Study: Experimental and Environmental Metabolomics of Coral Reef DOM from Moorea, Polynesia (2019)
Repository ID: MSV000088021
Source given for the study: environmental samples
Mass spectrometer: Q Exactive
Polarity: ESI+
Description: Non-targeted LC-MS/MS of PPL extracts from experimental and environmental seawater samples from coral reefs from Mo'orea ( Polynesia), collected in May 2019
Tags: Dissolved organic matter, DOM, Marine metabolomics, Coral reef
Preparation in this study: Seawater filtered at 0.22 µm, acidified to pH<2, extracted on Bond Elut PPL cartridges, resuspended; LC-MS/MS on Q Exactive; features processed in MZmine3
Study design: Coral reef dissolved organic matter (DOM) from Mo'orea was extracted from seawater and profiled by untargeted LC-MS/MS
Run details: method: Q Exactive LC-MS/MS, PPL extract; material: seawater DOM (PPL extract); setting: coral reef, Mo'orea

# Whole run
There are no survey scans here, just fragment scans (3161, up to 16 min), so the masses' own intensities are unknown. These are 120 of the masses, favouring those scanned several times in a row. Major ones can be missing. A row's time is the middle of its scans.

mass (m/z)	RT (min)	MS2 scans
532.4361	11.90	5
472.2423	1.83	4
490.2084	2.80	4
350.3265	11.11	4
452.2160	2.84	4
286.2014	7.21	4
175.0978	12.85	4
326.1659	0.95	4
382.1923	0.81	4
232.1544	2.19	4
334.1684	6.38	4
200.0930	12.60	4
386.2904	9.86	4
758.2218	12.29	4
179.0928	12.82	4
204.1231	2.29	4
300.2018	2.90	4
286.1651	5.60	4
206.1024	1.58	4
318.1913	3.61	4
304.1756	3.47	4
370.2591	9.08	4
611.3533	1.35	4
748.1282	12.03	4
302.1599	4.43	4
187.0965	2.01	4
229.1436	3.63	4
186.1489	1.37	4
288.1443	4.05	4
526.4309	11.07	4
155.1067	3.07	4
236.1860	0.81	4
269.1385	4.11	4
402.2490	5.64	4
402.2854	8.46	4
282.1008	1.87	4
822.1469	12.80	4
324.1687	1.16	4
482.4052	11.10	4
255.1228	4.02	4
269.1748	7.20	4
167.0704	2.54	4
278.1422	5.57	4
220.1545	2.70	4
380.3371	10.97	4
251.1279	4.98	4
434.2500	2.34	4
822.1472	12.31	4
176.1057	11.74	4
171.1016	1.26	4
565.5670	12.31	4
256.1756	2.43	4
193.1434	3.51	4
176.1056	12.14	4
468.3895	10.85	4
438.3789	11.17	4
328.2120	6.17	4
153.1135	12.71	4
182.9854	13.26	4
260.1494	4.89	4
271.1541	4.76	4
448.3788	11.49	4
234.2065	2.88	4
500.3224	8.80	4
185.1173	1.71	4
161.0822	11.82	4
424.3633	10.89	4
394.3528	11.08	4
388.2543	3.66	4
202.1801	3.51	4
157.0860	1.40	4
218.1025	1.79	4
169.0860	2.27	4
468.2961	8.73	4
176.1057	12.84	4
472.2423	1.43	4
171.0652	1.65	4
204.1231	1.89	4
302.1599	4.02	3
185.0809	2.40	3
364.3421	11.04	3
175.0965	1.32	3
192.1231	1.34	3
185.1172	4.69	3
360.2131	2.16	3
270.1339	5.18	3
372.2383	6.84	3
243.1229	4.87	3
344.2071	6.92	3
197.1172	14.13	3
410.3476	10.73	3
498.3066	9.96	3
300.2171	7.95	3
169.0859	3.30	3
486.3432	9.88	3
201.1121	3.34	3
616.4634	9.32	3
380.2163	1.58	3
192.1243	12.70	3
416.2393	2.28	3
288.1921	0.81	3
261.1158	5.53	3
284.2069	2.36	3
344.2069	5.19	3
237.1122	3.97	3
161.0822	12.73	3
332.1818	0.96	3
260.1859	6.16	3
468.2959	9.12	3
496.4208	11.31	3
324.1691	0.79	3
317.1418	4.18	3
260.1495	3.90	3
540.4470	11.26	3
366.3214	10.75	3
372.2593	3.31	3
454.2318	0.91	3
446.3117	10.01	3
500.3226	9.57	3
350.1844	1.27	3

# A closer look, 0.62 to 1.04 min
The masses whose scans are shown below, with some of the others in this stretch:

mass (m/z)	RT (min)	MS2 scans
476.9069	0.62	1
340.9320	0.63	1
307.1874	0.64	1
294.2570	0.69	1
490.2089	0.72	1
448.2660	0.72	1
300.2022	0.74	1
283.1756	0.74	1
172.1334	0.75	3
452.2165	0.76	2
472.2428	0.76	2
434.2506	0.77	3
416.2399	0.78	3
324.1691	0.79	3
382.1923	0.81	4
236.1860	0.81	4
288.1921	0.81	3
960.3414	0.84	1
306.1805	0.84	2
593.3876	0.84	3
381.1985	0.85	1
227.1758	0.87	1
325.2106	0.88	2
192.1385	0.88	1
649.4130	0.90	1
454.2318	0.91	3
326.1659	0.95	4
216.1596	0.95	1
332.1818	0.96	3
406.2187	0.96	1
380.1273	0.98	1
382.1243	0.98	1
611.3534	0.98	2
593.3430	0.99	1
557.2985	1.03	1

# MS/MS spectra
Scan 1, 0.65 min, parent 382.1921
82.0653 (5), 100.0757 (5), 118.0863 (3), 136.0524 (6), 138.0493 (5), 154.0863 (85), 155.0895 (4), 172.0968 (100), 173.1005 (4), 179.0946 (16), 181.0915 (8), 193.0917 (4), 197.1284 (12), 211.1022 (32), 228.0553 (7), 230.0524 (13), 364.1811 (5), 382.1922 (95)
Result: Low-mass fragments fit 172.0968 C8H14NO3+, 154.0863 C8H12NO2+, 100.0757 C5H10NO+.

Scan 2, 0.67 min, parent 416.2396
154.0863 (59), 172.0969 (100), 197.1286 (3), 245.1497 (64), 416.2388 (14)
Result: Formula candidates: C19H34N3O7+, score 0.81. If right, neutral C19H33N3O7, [M+H]+. Assuming C19H34N3O7+: assigned product ions: 245.1497 C11H21N2O4+, 172.0969 C8H14NO3+, 154.0863 C8H12NO2+.

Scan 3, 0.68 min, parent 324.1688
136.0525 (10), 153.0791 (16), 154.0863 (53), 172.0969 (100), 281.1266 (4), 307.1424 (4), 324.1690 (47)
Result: Formula candidates: C13H27ClN3O4+, score 0.23. Low-mass fragments fit 172.0969 C8H14NO3+, 154.0863 C8H12NO2+.

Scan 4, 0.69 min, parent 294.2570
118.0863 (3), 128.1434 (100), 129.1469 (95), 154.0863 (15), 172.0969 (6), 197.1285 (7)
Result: No confident match or formula.

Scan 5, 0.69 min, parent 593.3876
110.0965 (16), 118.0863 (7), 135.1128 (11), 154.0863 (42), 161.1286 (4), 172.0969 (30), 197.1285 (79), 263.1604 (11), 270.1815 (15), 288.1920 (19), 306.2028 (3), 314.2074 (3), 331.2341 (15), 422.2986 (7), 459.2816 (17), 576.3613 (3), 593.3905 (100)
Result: Low-mass fragments fit 172.0969 C8H14NO3+, 154.0863 C8H12NO2+, 135.1128 C5H15N2O2+, 118.0863 C5H12NO2+, 110.0965 C7H12N+.

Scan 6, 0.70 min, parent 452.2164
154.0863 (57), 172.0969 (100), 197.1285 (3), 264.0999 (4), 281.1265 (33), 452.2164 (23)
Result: Low-mass fragments fit 172.0969 C8H14NO3+, 154.0863 C8H12NO2+.

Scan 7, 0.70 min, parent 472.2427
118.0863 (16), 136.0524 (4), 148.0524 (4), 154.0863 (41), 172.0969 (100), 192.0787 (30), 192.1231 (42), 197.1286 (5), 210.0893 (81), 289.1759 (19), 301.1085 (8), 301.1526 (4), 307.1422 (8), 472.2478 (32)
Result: Low-mass fragments fit 172.0969 C8H14NO3+, 154.0863 C8H12NO2+, 118.0863 C5H12NO2+.

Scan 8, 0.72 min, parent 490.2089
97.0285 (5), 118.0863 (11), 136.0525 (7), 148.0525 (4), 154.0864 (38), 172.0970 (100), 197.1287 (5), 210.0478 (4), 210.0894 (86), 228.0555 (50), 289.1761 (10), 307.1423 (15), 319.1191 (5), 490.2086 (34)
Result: Low-mass fragments fit 172.0970 C8H14NO3+, 154.0864 C8H12NO2+, 118.0863 C5H12NO2+, 97.0285 C5H5O2+.

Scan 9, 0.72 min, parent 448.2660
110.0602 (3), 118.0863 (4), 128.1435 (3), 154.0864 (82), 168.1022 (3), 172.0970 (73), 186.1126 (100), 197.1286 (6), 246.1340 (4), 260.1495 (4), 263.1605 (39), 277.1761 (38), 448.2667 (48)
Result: Tentative composition C20H38N3O8+.
Assigned peaks: 448.2667 C20H38N3O8+ (precursor); 277.1761 C12H25N2O5+; 263.1605 C11H23N2O5+; 260.1495 C12H22NO5+; 197.1286 C10H17N2O2+; 186.1126 C9H16NO3+; 172.0970 C8H14NO3+; 154.0864 C8H12NO2+

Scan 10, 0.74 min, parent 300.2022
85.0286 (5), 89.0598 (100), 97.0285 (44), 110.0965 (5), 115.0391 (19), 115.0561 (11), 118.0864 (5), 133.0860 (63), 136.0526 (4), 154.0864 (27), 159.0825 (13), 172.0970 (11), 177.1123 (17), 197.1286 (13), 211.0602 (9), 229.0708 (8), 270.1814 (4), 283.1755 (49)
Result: Tentative composition C12H30NO7+. Another ion of the same compound would help confirm this.
Assigned peaks: 283.1755 C12H27O7+ (NH3 lost); 154.0864 C8H12NO2+; 115.0391 C5H7O3+; 97.0285 C5H5O2+; 89.0598 C4H9O2+; 85.0286 C4H5O2+

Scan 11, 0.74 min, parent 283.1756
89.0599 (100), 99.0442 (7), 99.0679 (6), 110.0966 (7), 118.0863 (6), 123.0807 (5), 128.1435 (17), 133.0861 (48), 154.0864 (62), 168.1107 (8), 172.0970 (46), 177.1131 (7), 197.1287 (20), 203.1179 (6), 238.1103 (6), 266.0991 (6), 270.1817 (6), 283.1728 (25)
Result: [M+H]+ of C12H26O7; best candidate, uncertain: Hexaethylene glycol, OCCOCCOCCOCCOCCOCCO.
Assigned peaks: 283.1728 C12H27O7+ (precursor); 177.1131 C8H17O4+; 99.0442 C5H7O2+; 89.0599 C4H9O2+
Ranked candidates for C12H26O7 [M+H]+: Hexaethylene glycol, OCCOCCOCCOCCOCCOCCO: 0.62; none of these: 0.38

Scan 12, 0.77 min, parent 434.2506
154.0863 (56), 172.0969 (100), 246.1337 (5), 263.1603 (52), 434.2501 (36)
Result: Formula candidates: C19H36N3O8+, score 0.23. Low-mass fragments fit 172.0969 C8H14NO3+, 154.0863 C8H12NO2+.

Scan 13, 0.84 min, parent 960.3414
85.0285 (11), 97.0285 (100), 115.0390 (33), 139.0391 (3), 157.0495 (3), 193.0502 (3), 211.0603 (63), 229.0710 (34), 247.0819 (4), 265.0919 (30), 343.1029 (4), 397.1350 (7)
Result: Tentatively OCC1OC(OC2C(OC3OCC(O)C(O)C3O)COC(OC3COC(OC4COC(O)C(O)C4O)C(OC4OC(CO)C(O)C4O)C3OC3OC(CO)C(O)C3O)C2O)C(O)C1O or a related isomer (C35H58O29, [M+NH4]+). Class: Organooxygen compounds.
Assigned peaks: 397.1350 C15H25O12+; 265.0919 C10H17O8+; 247.0819 C10H15O7+; 229.0710 C10H13O6+; 211.0603 C10H11O5+; 115.0390 C5H7O3+; 97.0285 C5H5O2+; 85.0285 C4H5O2+

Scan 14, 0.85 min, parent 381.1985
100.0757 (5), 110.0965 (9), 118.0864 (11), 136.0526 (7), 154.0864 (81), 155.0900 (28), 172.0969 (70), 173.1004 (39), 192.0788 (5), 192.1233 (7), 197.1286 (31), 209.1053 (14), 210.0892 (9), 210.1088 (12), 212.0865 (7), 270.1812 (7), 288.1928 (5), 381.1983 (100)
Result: Low-mass fragments fit 172.0969 C8H14NO3+, 154.0864 C8H12NO2+, 118.0864 C5H12NO2+, 110.0965 C7H12N+, 100.0757 C5H10NO+.

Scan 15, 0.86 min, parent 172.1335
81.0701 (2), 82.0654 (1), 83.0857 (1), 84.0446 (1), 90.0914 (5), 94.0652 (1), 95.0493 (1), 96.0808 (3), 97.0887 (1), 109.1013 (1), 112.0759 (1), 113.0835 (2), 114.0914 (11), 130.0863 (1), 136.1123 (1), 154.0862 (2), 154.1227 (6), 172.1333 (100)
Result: Ion formula C9H18NO2+; adduct and structure open.
Assigned peaks: 172.1333 C9H18NO2+ (precursor); 154.1227 C9H16NO+ (H2O lost); 136.1123 C9H14N+ (2 H2O lost); 130.0863 C6H12NO2+ (C3H6 lost); 114.0914 C6H12NO+ (C3H6O lost); 112.0759 C6H10NO+ (C3H8O lost); 109.1013 C8H13+ (CH5NO2 lost); 96.0808 C6H10N+ (C3H8O2 lost); 95.0493 C6H7O+; 94.0652 C6H8N+; 90.0914 C4H12NO+ (C5H6O lost); 84.0446 C4H6NO+ (C5H12O lost); 83.0857 C6H11+ (C3H7NO2 lost); 82.0654 C5H8N+ (C4H10O2 lost); 81.0701 C6H9+ (C3H9NO2 lost)

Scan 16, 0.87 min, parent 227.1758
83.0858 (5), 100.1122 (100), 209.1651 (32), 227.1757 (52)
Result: Ion formula C12H23N2O2+; adduct and structure open.
Assigned peaks: 227.1757 C12H23N2O2+ (precursor); 209.1651 C12H21N2O+ (H2O lost); 100.1122 C6H14N+; 83.0858 C6H11+

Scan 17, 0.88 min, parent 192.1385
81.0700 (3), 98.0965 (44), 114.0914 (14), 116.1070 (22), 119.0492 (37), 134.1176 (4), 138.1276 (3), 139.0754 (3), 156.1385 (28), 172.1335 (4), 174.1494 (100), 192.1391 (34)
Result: Ion formula C12H18NO+; adduct and structure open.

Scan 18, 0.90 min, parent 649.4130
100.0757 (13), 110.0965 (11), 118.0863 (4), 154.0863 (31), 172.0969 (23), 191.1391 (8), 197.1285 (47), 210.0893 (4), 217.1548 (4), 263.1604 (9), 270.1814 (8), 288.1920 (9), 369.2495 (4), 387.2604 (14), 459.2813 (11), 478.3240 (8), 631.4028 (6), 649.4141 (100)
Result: Mass differences fit H2O to 631.4028. Low-mass fragments fit 172.0969 C8H14NO3+, 154.0863 C8H12NO2+, 118.0863 C5H12NO2+, 110.0965 C7H12N+, 100.0757 C5H10NO+.

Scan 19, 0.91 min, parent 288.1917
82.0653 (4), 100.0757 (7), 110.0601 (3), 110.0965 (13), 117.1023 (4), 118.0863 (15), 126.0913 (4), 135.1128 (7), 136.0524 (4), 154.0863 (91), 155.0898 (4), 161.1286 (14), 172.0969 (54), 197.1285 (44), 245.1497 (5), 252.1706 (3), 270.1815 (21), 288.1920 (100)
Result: Ion formula C13H26N3O4+; adduct and structure open.
Assigned peaks: 288.1920 C13H26N3O4+ (precursor); 270.1815 C13H24N3O3+ (H2O lost); 245.1497 C11H21N2O4+ (C2H5N lost); 197.1285 C10H17N2O2+ (C3H9NO2 lost); 172.0969 C8H14NO3+; 161.1286 C7H17N2O2+; 154.0863 C8H12NO2+; 135.1128 C5H15N2O2+; 126.0913 C7H12NO+; 118.0863 C5H12NO2+; 110.0965 C7H12N+; 100.0757 C5H10NO+; 82.0653 C5H8N+

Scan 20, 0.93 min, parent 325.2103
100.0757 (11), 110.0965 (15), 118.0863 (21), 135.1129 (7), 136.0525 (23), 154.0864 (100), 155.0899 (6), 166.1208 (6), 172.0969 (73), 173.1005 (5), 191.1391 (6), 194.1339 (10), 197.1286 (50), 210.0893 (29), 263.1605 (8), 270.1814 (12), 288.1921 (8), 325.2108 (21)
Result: Low-mass fragments fit 172.0969 C8H14NO3+, 154.0864 C8H12NO2+, 135.1129 C5H15N2O2+, 118.0863 C5H12NO2+, 110.0965 C7H12N+, 100.0757 C5H10NO+.

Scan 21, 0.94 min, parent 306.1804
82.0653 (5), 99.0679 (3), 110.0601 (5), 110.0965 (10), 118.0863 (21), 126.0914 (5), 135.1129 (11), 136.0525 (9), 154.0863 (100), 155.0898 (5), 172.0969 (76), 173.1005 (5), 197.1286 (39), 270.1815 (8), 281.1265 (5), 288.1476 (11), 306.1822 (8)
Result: Formula candidates: C16H24N3O3+, score 0.08. Low-mass fragments fit 172.0969 C8H14NO3+, 154.0863 C8H12NO2+, 135.1129 C5H15N2O2+, 118.0863 C5H12NO2+, 110.0965 C7H12N+.

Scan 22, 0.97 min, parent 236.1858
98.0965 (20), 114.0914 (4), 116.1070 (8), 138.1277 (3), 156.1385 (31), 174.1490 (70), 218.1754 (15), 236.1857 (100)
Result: Likely formula C11H25NO4 ([M+H]+, ion C11H26NO4+).
Assigned peaks: 236.1857 C11H26NO4+ (precursor); 218.1754 C11H24NO3+ (H2O lost); 174.1490 C9H20NO2+ (C2H6O2 lost); 156.1385 C9H18NO+; 116.1070 C6H14NO+; 114.0914 C6H12NO+; 98.0965 C6H12N+
Ranked candidates for C11H25NO4 [M+H]+: CC(O)CN(CC(C)O)CC(C)OCCO: 0.38; none of these: 0.62

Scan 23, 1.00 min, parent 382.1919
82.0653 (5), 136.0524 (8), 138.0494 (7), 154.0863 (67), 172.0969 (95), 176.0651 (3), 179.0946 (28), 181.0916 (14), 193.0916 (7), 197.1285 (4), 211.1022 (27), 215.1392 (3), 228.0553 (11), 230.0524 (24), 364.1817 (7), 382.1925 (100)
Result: Low-mass fragments fit 172.0969 C8H14NO3+, 154.0863 C8H12NO2+, 82.0653 C5H8N+.

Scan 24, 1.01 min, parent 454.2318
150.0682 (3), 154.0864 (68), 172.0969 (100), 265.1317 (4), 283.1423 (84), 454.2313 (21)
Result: Formula candidates: C20H37KN3O6+, score 0.10. Low-mass fragments fit 172.0969 C8H14NO3+, 154.0864 C8H12NO2+.

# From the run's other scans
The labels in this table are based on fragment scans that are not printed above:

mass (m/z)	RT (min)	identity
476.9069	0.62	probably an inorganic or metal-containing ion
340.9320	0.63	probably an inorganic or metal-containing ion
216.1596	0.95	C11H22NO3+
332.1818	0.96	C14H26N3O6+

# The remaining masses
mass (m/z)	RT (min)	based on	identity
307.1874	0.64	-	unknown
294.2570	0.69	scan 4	unknown
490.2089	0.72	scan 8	unknown
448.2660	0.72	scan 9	tentatively C20H38N3O8+
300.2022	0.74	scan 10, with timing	probably [M+NH4]+ of the molecule that gives 283.1756 (tentatively Hexaethylene glycol), usually a lab contaminant
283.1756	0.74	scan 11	tentatively Hexaethylene glycol, C12H26O7 [M+H]+, usually a lab contaminant
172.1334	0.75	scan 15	C9H18NO2+
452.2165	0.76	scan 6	unknown
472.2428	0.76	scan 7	unknown
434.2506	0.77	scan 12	unknown
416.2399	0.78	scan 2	unknown
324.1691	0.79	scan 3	unknown
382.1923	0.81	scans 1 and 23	unknown
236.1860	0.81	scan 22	probably C11H25NO4 [M+H]+
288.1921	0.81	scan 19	C13H26N3O4+
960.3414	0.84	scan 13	tentatively OCC1OC(OC2C(OC3OCC(O)C(O)C3O)COC(OC3COC(OC4COC(O)C(O)C4O)C(OC4OC(CO)C(O)C4O)C3OC3OC(CO)C(O)C3O)C2O)C(O)C1O or an isomer, C35H58O29 [M+NH4]+
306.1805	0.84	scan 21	unknown
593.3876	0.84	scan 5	unknown
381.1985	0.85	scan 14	unknown
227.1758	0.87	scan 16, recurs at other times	C12H23N2O2+ (perhaps background, or a peak's tail)
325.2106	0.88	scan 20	unknown
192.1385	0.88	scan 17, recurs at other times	probably C12H18NO+ (perhaps background, or a peak's tail)
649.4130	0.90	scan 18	unknown
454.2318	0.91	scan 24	unknown
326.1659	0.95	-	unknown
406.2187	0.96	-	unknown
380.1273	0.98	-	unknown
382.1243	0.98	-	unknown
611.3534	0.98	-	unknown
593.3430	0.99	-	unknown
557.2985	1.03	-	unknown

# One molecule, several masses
- At 0.74 min, 2 masses probably come from one molecule, tentatively Hexaethylene glycol (C12H26O7), usually a lab contaminant: 283.1756 [M+H]+ and 300.2022 [M+NH4]+.